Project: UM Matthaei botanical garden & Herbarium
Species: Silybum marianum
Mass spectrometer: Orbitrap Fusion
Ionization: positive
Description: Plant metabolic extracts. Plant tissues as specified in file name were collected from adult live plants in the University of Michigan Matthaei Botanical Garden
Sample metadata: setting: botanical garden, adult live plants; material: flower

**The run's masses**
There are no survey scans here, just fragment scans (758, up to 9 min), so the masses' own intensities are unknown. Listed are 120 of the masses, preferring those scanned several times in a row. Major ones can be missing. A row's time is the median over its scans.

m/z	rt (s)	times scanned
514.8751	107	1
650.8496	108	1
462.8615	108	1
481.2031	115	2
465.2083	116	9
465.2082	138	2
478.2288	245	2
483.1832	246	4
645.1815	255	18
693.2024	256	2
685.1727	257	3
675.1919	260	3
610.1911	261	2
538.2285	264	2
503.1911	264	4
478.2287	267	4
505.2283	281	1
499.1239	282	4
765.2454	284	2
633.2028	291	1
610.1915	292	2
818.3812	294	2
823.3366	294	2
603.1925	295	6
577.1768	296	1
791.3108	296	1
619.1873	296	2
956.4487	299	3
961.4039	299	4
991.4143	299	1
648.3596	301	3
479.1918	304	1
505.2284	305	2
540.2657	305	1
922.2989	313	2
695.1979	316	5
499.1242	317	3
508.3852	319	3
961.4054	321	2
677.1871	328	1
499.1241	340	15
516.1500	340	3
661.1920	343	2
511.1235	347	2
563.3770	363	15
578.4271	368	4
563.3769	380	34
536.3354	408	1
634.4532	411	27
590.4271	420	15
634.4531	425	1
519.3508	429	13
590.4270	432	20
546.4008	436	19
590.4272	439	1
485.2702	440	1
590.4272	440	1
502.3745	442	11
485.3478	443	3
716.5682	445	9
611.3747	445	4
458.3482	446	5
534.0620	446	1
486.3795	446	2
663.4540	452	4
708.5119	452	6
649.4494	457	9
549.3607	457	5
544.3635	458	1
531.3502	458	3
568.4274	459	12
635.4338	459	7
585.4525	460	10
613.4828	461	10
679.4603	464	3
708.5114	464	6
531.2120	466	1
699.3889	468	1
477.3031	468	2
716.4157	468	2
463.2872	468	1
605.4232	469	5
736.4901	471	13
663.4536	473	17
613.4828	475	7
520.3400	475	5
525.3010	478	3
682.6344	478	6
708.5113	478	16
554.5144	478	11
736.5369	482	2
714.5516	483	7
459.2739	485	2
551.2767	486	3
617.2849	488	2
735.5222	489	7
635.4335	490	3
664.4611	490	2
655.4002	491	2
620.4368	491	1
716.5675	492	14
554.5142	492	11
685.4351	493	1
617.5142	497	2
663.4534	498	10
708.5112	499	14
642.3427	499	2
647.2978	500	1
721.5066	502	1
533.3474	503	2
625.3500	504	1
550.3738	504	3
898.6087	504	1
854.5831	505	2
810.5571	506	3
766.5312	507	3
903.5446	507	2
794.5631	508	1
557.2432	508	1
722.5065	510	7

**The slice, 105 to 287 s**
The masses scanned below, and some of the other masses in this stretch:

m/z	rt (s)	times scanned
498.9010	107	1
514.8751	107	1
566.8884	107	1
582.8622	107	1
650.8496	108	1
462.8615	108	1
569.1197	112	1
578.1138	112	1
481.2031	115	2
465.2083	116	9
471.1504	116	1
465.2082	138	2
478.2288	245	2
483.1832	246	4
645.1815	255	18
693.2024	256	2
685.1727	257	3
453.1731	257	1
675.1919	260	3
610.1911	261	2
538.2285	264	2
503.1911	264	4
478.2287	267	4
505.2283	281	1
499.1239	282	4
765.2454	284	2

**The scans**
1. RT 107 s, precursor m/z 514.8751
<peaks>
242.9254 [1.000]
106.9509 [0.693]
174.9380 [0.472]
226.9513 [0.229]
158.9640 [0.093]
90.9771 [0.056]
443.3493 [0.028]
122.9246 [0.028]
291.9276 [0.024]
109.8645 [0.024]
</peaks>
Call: Reads as inorganic or metal-containing ion.

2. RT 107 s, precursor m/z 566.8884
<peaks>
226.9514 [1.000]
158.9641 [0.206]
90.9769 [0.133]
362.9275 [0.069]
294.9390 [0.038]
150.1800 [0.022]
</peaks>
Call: Reads as salt cluster ion.

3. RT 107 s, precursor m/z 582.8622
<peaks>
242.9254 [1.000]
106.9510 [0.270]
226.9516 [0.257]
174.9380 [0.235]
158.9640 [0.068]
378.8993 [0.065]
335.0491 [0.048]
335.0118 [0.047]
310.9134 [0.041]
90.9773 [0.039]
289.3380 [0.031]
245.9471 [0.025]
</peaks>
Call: Reads as inorganic or metal-containing ion.

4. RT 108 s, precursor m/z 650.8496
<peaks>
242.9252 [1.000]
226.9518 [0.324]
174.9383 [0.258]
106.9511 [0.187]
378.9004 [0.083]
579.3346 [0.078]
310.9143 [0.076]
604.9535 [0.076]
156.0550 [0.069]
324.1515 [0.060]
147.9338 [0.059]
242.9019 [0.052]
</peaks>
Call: Reads as inorganic or metal-containing ion.

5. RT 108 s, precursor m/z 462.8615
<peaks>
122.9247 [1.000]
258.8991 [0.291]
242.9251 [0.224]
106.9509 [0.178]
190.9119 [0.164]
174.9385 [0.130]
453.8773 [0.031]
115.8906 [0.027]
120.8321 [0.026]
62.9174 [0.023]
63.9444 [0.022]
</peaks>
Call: Reads as inorganic or metal-containing ion.

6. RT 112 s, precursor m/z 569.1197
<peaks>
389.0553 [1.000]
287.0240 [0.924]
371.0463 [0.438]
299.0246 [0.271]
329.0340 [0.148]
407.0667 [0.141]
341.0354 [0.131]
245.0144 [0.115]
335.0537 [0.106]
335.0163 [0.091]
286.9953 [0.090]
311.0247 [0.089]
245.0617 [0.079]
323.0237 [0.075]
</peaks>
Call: Precursor loses C6H10O5 to 407.0667, C6H12O6 to 389.0553, C12H20O10 to 245.0144.

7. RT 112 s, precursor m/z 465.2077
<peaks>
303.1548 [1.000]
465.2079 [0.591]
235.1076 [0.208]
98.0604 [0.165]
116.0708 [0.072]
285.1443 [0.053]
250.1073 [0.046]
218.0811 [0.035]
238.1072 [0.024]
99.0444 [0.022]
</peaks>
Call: [M+H]+ of C19H32N2O11; a weak lead is COC1=C(NC(CCC(N)=O)COC2OC(CO)C(O)C(O)C2O)CC(O)(CO)CC1=O or something close to it.
Peak formulas, by exact mass: 465.2079 = C19H33N2O11+ (precursor); 303.1548 = C13H23N2O6+; 285.1443 = C13H21N2O5+; 250.1073 = C13H16NO4+; 235.1076 = C12H15N2O3+; 116.0708 = C5H10NO2+; 98.0604 = C5H8NO+
Chance of each structure for C19H32N2O11 [M+H]+: COC1=C(NC(CCC(N)=O)COC2OC(CO)C(O)C(O)C2O)CC(O)(CO)CC1=O (38%); COC1=C(NC(CCC(N)=O)COC2C(CO)OC(O)C(O)C2O)CC(O)(CO)CC1=O (18%); COC1=C(NC(CO)CCC(N)=O)CC(CO)(OC2C(CO)OC(O)C(O)C2O)CC1=O (3%); none of these (41%)

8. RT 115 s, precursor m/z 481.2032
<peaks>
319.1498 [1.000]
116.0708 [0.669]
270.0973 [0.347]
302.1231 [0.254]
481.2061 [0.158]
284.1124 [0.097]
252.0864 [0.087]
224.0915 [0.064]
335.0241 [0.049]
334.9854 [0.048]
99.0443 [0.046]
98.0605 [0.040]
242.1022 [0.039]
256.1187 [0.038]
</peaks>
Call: Ion formula probably C19H33N2O12+.
Peak formulas, by exact mass: 481.2061 = C19H33N2O12+ (precursor); 319.1498 = C13H23N2O7+; 302.1231 = C13H20NO7+; 284.1124 = C13H18NO6+; 270.0973 = C12H16NO6+; 252.0864 = C12H14NO5+; 224.0915 = C11H14NO4+; 116.0708 = C5H10NO2+; 99.0443 = C5H7O2+; 98.0605 = C5H8NO+

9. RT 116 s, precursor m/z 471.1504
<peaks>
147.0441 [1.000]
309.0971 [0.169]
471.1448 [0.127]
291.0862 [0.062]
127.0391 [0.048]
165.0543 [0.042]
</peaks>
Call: Ion formula C21H27O12+; adduct and structure open. Likely class: Cinnamic acids and derivatives.
Peak formulas, by exact mass: 471.1448 = C21H27O12+ (precursor); 309.0971 = C15H17O7+; 291.0862 = C15H15O6+; 165.0543 = C9H9O3+; 147.0441 = C9H7O2+; 127.0391 = C6H7O3+

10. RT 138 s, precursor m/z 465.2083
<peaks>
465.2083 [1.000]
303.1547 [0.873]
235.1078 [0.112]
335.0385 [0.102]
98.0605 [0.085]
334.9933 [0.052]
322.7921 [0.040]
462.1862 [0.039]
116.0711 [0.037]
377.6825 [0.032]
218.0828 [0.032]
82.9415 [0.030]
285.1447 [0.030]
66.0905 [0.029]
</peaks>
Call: [M+H]+ of C19H32N2O11; a weak lead is COC1=C(NC(CCC(N)=O)COC2OC(CO)C(O)C(O)C2O)CC(O)(CO)CC1=O or something close to it.
Peak formulas, by exact mass: 465.2083 = C19H33N2O11+ (precursor); 303.1547 = C13H23N2O6+; 235.1078 = C12H15N2O3+; 116.0711 = C5H10NO2+; 98.0605 = C5H8NO+
Chance of each structure for C19H32N2O11 [M+H]+: COC1=C(NC(CCC(N)=O)COC2OC(CO)C(O)C(O)C2O)CC(O)(CO)CC1=O (38%); COC1=C(NC(CCC(N)=O)COC2C(CO)OC(O)C(O)C2O)CC(O)(CO)CC1=O (18%); COC1=C(NC(CO)CCC(N)=O)CC(CO)(OC2C(CO)OC(O)C(O)C2O)CC1=O (3%); none of these (41%)

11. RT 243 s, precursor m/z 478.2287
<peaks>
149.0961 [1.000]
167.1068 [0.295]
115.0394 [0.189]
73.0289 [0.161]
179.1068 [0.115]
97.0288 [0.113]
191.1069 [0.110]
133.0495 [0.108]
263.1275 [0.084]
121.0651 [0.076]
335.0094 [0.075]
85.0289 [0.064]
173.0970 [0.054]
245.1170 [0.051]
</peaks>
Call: [M+NH4]+ of C21H32O11; a weak lead is CC(CCc1ccc(O)cc1)OC1OC(COC2OCC(O)(CO)C2O)C(O)C(O)C1O or something close to it.
Peak formulas, by exact mass: 245.1170 = C15H17O3+; 191.1069 = C12H15O2+; 179.1068 = C11H15O2+; 173.0970 = C12H13O+; 167.1068 = C10H15O2+; 149.0961 = C10H13O+; 133.0495 = C5H9O4+; 121.0651 = C8H9O+; 115.0394 = C5H7O3+; 97.0288 = C5H5O2+; 85.0289 = C4H5O2+; 73.0289 = C3H5O2+

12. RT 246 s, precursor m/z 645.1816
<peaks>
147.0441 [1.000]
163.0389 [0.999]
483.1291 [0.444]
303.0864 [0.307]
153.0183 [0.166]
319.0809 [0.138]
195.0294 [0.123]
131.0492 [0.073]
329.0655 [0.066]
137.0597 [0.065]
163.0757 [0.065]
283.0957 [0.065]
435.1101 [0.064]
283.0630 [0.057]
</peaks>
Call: Ion formula C31H33O15+; adduct and structure open.
Peak formulas, by exact mass: 483.1291 = C25H23O10+; 435.1101 = C24H19O8+; 329.0655 = C17H13O7+; 319.0809 = C16H15O7+; 303.0864 = C16H15O6+; 283.0957 = C17H15O4+; 195.0294 = C9H7O5+; 163.0757 = C10H11O2+; 163.0389 = C9H7O3+; 153.0183 = C7H5O4+; 147.0441 = C9H7O2+; 137.0597 = C8H9O2+; 131.0492 = C9H7O+

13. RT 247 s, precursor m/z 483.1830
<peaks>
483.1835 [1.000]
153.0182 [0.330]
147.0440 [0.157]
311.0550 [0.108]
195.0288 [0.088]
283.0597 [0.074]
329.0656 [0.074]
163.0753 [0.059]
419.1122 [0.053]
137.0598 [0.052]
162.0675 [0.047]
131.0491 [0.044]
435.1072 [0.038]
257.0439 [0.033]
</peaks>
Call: Comes out with scan 11, and the two masses fit one molecule, C21H32O11, as [M+NH4]+ there and [M+Na]+ here. Going by this scan only: Tentative formulas, best first: C27H31O6S+ 0.20.

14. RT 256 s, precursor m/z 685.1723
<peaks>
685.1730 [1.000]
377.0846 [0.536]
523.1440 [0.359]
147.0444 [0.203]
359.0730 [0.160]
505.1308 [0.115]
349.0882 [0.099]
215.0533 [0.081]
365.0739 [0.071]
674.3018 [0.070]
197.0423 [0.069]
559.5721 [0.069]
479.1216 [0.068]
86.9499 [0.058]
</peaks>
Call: Ion C31H34NaO16+, likely [M+Na]+ of C31H34O16; structure open. Likely class: Organooxygen compounds.
Peak formulas, by exact mass: 685.1730 = C31H34NaO16+ (precursor); 505.1308 = C22H26NaO12+; 377.0846 = C16H18NaO9+; 359.0730 = C16H16NaO8+; 349.0882 = C15H18NaO8+; 215.0533 = C7H12NaO6+; 197.0423 = C7H10NaO5+; 147.0444 = C9H7O2+

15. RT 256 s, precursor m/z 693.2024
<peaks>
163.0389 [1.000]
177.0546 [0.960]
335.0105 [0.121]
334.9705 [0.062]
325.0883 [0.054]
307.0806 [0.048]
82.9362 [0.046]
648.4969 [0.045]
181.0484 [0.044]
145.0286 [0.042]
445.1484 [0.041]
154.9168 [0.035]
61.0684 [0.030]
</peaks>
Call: Ion C32H37O17+, likely [M+H]+ of C32H36O17; structure open. Likely class: Organooxygen compounds.
Peak formulas, by exact mass: 445.1484 = C23H25O9+; 307.0806 = C15H15O7+; 177.0546 = C10H9O3+; 163.0389 = C9H7O3+; 145.0286 = C9H5O2+

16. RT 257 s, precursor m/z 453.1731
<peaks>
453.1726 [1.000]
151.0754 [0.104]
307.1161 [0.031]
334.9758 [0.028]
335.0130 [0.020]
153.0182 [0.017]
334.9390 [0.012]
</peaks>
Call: Precursor loses C6H10O4 to 307.1161. Tentative formulas, best first: C20H30NaO10+ 0.24.

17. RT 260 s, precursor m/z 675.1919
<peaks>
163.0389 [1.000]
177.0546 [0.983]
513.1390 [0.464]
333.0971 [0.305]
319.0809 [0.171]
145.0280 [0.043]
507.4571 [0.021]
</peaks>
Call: Ion formula C32H35O16+; adduct and structure open.
Peak formulas, by exact mass: 513.1390 = C26H25O11+; 333.0971 = C17H17O7+; 319.0809 = C16H15O7+; 177.0546 = C10H9O3+; 163.0389 = C9H7O3+; 145.0280 = C9H5O2+

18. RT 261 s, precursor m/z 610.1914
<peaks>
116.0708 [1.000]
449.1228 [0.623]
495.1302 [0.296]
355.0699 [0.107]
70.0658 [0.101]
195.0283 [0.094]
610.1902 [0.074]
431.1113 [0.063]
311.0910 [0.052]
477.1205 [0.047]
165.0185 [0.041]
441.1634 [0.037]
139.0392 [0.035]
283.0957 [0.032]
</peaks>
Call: Tentative formulas, best first: C31H32NO12+ 0.52. If C31H32NO12+: fragments: 495.1302 C26H23O10+, 449.1228 C25H21O8+, 431.1113 C25H19O7+, 311.0910 C18H15O5+, 195.0283 C9H7O5+, 165.0185 C8H5O4+, 116.0708 C5H10NO2+, 70.0658 C4H8N+.

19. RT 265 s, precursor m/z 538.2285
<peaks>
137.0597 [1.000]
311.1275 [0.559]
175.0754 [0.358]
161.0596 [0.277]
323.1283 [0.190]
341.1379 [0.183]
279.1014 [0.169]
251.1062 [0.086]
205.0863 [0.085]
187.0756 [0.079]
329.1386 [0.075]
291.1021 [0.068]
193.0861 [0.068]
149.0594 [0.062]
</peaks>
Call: [M+NH4]+ of C26H32O11; a weak lead is COc1cc(C2Oc3c(OC)cc(C=CCO)cc3C2COC2OC(CO)C(O)C(O)C2O)ccc1O or something close to it. Likely class: 2-arylbenzofuran flavonoids.
Peak formulas, by exact mass: 341.1379 = C20H21O5+; 329.1386 = C19H21O5+; 311.1275 = C19H19O4+; 291.1021 = C19H15O3+; 279.1014 = C18H15O3+; 251.1062 = C17H15O2+; 205.0863 = C12H13O3+; 193.0861 = C11H13O3+; 187.0756 = C12H11O2+; 175.0754 = C11H11O2+; 161.0596 = C10H9O2+; 149.0594 = C9H9O2+; 137.0597 = C8H9O2+

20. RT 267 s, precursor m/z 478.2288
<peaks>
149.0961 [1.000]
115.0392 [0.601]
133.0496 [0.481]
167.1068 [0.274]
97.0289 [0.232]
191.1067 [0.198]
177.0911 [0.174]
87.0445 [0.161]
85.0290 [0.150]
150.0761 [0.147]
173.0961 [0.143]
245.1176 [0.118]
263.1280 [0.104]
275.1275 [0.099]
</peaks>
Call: [M+NH4]+ of C21H32O11; a weak lead is CC(CCc1ccc(O)cc1)OC1OC(COC2OCC(O)(CO)C2O)C(O)C(O)C1O or something close to it.
Peak formulas, by exact mass: 245.1176 = C15H17O3+; 191.1067 = C12H15O2+; 177.0911 = C11H13O2+; 173.0961 = C12H13O+; 167.1068 = C10H15O2+; 150.0761 = C5H12NO4+; 149.0961 = C10H13O+; 133.0496 = C5H9O4+; 115.0392 = C5H7O3+; 97.0289 = C5H5O2+; 87.0445 = C4H7O2+; 85.0290 = C4H5O2+

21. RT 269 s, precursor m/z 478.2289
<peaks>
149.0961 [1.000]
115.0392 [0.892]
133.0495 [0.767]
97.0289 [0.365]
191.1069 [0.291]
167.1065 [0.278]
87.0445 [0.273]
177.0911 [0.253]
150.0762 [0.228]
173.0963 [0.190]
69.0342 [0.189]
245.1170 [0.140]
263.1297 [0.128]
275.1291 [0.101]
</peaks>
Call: Ion formula C21H36NO11+; adduct and structure open.
Peak formulas, by exact mass: 245.1170 = C15H17O3+; 191.1069 = C12H15O2+; 177.0911 = C11H13O2+; 173.0963 = C12H13O+; 167.1065 = C10H15O2+; 150.0762 = C5H12NO4+; 149.0961 = C10H13O+; 133.0495 = C5H9O4+; 115.0392 = C5H7O3+; 97.0289 = C5H5O2+; 87.0445 = C4H7O2+; 69.0342 = C4H5O+

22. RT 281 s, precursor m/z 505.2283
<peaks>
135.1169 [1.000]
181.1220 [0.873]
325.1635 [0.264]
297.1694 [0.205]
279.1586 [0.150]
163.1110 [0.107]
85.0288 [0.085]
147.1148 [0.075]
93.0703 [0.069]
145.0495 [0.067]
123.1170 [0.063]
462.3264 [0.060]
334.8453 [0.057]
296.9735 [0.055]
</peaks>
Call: Ion formula C23H37O12+; adduct and structure open.
Peak formulas, by exact mass: 325.1635 = C17H25O6+; 297.1694 = C16H25O5+; 279.1586 = C16H23O4+; 181.1220 = C11H17O2+; 163.1110 = C11H15O+; 145.0495 = C6H9O4+; 135.1169 = C10H15+; 123.1170 = C9H15+; 93.0703 = C7H9+; 85.0288 = C4H5O2+

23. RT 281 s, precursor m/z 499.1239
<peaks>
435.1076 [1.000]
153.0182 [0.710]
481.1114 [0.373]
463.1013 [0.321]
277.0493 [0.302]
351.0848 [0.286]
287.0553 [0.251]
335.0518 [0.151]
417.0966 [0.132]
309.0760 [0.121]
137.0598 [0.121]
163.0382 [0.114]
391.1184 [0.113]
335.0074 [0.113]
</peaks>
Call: Ion C25H23O11+, likely [M+H]+ of C25H22O11; structure open.
Peak formulas, by exact mass: 481.1114 = C25H21O10+ (loss of H2O); 463.1013 = C25H19O9+ (loss of 2 H2O); 435.1076 = C24H19O8+ (loss of CH2O2 + H2O); 417.0966 = C24H17O7+; 391.1184 = C23H19O6+; 351.0848 = C20H15O6+; 309.0760 = C18H13O5+; 287.0553 = C15H11O6+; 277.0493 = C17H9O4+; 163.0382 = C9H7O3+; 153.0182 = C7H5O4+; 137.0598 = C8H9O2+
Chance of each structure for C25H22O11 [M+H]+: Silyamandin, COc1cc(C2C(C(=O)O)C=C(C3Oc4cc(O)cc(O)c4C(=O)C3O)C3C(=O)OCC32)ccc1O (13%); none of these (87%)

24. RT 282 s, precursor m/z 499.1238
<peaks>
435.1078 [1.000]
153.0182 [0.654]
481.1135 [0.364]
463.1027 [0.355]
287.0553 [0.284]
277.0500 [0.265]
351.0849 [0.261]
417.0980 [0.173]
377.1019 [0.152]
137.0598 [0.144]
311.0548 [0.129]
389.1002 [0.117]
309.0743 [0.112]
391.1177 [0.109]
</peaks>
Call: Ion C25H23O11+, likely [M+H]+ of C25H22O11; structure open.
Peak formulas, by exact mass: 481.1135 = C25H21O10+ (loss of H2O); 463.1027 = C25H19O9+ (loss of 2 H2O); 435.1078 = C24H19O8+ (loss of CH2O2 + H2O); 417.0980 = C24H17O7+; 391.1177 = C23H19O6+; 377.1019 = C22H17O6+; 351.0849 = C20H15O6+; 311.0548 = C17H11O6+; 287.0553 = C15H11O6+; 277.0500 = C17H9O4+; 153.0182 = C7H5O4+; 137.0598 = C8H9O2+
Chance of each structure for C25H22O11 [M+H]+: Silyamandin, COc1cc(C2C(C(=O)O)C=C(C3Oc4cc(O)cc(O)c4C(=O)C3O)C3C(=O)OCC32)ccc1O (13%); none of these (87%)

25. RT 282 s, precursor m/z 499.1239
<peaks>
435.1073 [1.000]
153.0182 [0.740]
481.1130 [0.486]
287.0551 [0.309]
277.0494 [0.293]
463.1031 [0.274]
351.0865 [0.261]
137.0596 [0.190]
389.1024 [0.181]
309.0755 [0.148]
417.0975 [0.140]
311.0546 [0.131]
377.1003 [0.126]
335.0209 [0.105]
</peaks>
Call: Ion C25H23O11+, likely [M+H]+ of C25H22O11; structure open.
Peak formulas, by exact mass: 481.1130 = C25H21O10+ (loss of H2O); 463.1031 = C25H19O9+ (loss of 2 H2O); 435.1073 = C24H19O8+ (loss of CH2O2 + H2O); 417.0975 = C24H17O7+; 389.1024 = C23H17O6+; 377.1003 = C22H17O6+; 351.0865 = C20H15O6+; 311.0546 = C17H11O6+; 309.0755 = C18H13O5+; 287.0551 = C15H11O6+; 277.0494 = C17H9O4+; 153.0182 = C7H5O4+; 137.0596 = C8H9O2+
Chance of each structure for C25H22O11 [M+H]+: Silyamandin, COc1cc(C2C(C(=O)O)C=C(C3Oc4cc(O)cc(O)c4C(=O)C3O)C3C(=O)OCC32)ccc1O (13%); none of these (87%)

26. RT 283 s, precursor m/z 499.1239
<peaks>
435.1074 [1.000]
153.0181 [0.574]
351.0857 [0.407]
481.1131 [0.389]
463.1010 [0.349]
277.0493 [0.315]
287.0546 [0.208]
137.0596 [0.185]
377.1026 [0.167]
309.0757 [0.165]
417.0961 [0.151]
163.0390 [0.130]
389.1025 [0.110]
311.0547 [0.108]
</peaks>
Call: Ion formula C25H23O11+; adduct and structure open.
Peak formulas, by exact mass: 481.1131 = C25H21O10+ (loss of H2O); 463.1010 = C25H19O9+ (loss of 2 H2O); 435.1074 = C24H19O8+ (loss of CH2O2 + H2O); 417.0961 = C24H17O7+; 389.1025 = C23H17O6+; 377.1026 = C22H17O6+; 351.0857 = C20H15O6+; 311.0547 = C17H11O6+; 309.0757 = C18H13O5+; 287.0546 = C15H11O6+; 277.0493 = C17H9O4+; 163.0390 = C9H7O3+; 153.0181 = C7H5O4+; 137.0596 = C8H9O2+

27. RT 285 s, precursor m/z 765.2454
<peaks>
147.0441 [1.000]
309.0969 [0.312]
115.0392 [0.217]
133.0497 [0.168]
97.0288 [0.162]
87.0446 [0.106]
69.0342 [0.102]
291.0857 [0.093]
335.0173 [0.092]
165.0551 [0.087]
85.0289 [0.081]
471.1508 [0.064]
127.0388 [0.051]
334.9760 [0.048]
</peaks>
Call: Ion formula probably C32H45O21+.
Peak formulas, by exact mass: 471.1508 = C21H27O12+; 309.0969 = C15H17O7+; 291.0857 = C15H15O6+; 165.0551 = C9H9O3+; 147.0441 = C9H7O2+; 133.0497 = C5H9O4+; 127.0388 = C6H7O3+; 115.0392 = C5H7O3+; 97.0288 = C5H5O2+; 87.0446 = C4H7O2+; 85.0289 = C4H5O2+; 69.0342 = C4H5O+

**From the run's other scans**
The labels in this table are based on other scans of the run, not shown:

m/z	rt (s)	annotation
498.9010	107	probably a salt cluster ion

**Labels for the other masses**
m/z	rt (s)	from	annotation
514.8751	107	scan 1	probably an inorganic or metal-containing ion
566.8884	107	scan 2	probably a salt cluster ion
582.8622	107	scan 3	probably an inorganic or metal-containing ion
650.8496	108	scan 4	probably an inorganic or metal-containing ion
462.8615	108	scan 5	probably an inorganic or metal-containing ion
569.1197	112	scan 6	unassigned
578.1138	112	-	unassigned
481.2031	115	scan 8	tentatively C19H33N2O12+
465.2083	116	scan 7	tentatively COC1=C(NC(CCC(N)=O)COC2OC(CO)C(O)C(O)C2O)CC(O)(CO)CC1=O or an isomer, C19H32N2O11 [M+H]+
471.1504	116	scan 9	C21H27O12+
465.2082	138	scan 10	tentatively COC1=C(NC(CCC(N)=O)COC2OC(CO)C(O)C(O)C2O)CC(O)(CO)CC1=O or an isomer, C19H32N2O11 [M+H]+
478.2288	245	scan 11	tentatively CC(CCc1ccc(O)cc1)OC1OC(COC2OCC(O)(CO)C2O)C(O)C(O)C1O or an isomer, C21H32O11 [M+NH4]+
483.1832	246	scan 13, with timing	probably [M+Na]+ of the molecule that gives 478.2288 (C21H32O11)
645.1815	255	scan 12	C31H33O15+
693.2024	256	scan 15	probably C32H36O17 [M+H]+
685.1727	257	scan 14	probably C31H34O16 [M+Na]+
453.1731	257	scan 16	unassigned
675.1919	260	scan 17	C32H35O16+
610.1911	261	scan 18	unassigned
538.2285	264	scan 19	tentatively COc1cc(C2Oc3c(OC)cc(C=CCO)cc3C2COC2OC(CO)C(O)C(O)C2O)ccc1O or an isomer, C26H32O11 [M+NH4]+
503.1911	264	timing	probably [M+H-H2O]+ of the molecule that gives 538.2285 (C26H32O11)
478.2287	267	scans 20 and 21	tentatively CC(CCc1ccc(O)cc1)OC1OC(COC2OCC(O)(CO)C2O)C(O)C(O)C1O or an isomer, C21H32O11 [M+NH4]+
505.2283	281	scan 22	C23H37O12+
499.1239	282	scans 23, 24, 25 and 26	probably C25H22O11 [M+H]+
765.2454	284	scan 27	tentatively C32H45O21+

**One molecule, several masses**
- At 245 s, 2 masses probably come from one molecule, tentatively CC(CCc1ccc(O)cc1)OC1OC(COC2OCC(O)(CO)C2O)C(O)C(O)C1O or an isomer (C21H32O11): 478.2288 [M+NH4]+ and 483.1832 [M+Na]+.
- At 264 s, 2 masses probably come from one molecule, tentatively COc1cc(C2Oc3c(OC)cc(C=CCO)cc3C2COC2OC(CO)C(O)C(O)C2O)ccc1O or an isomer (C26H32O11): 538.2285 [M+NH4]+ and 503.1911 [M+H-H2O]+.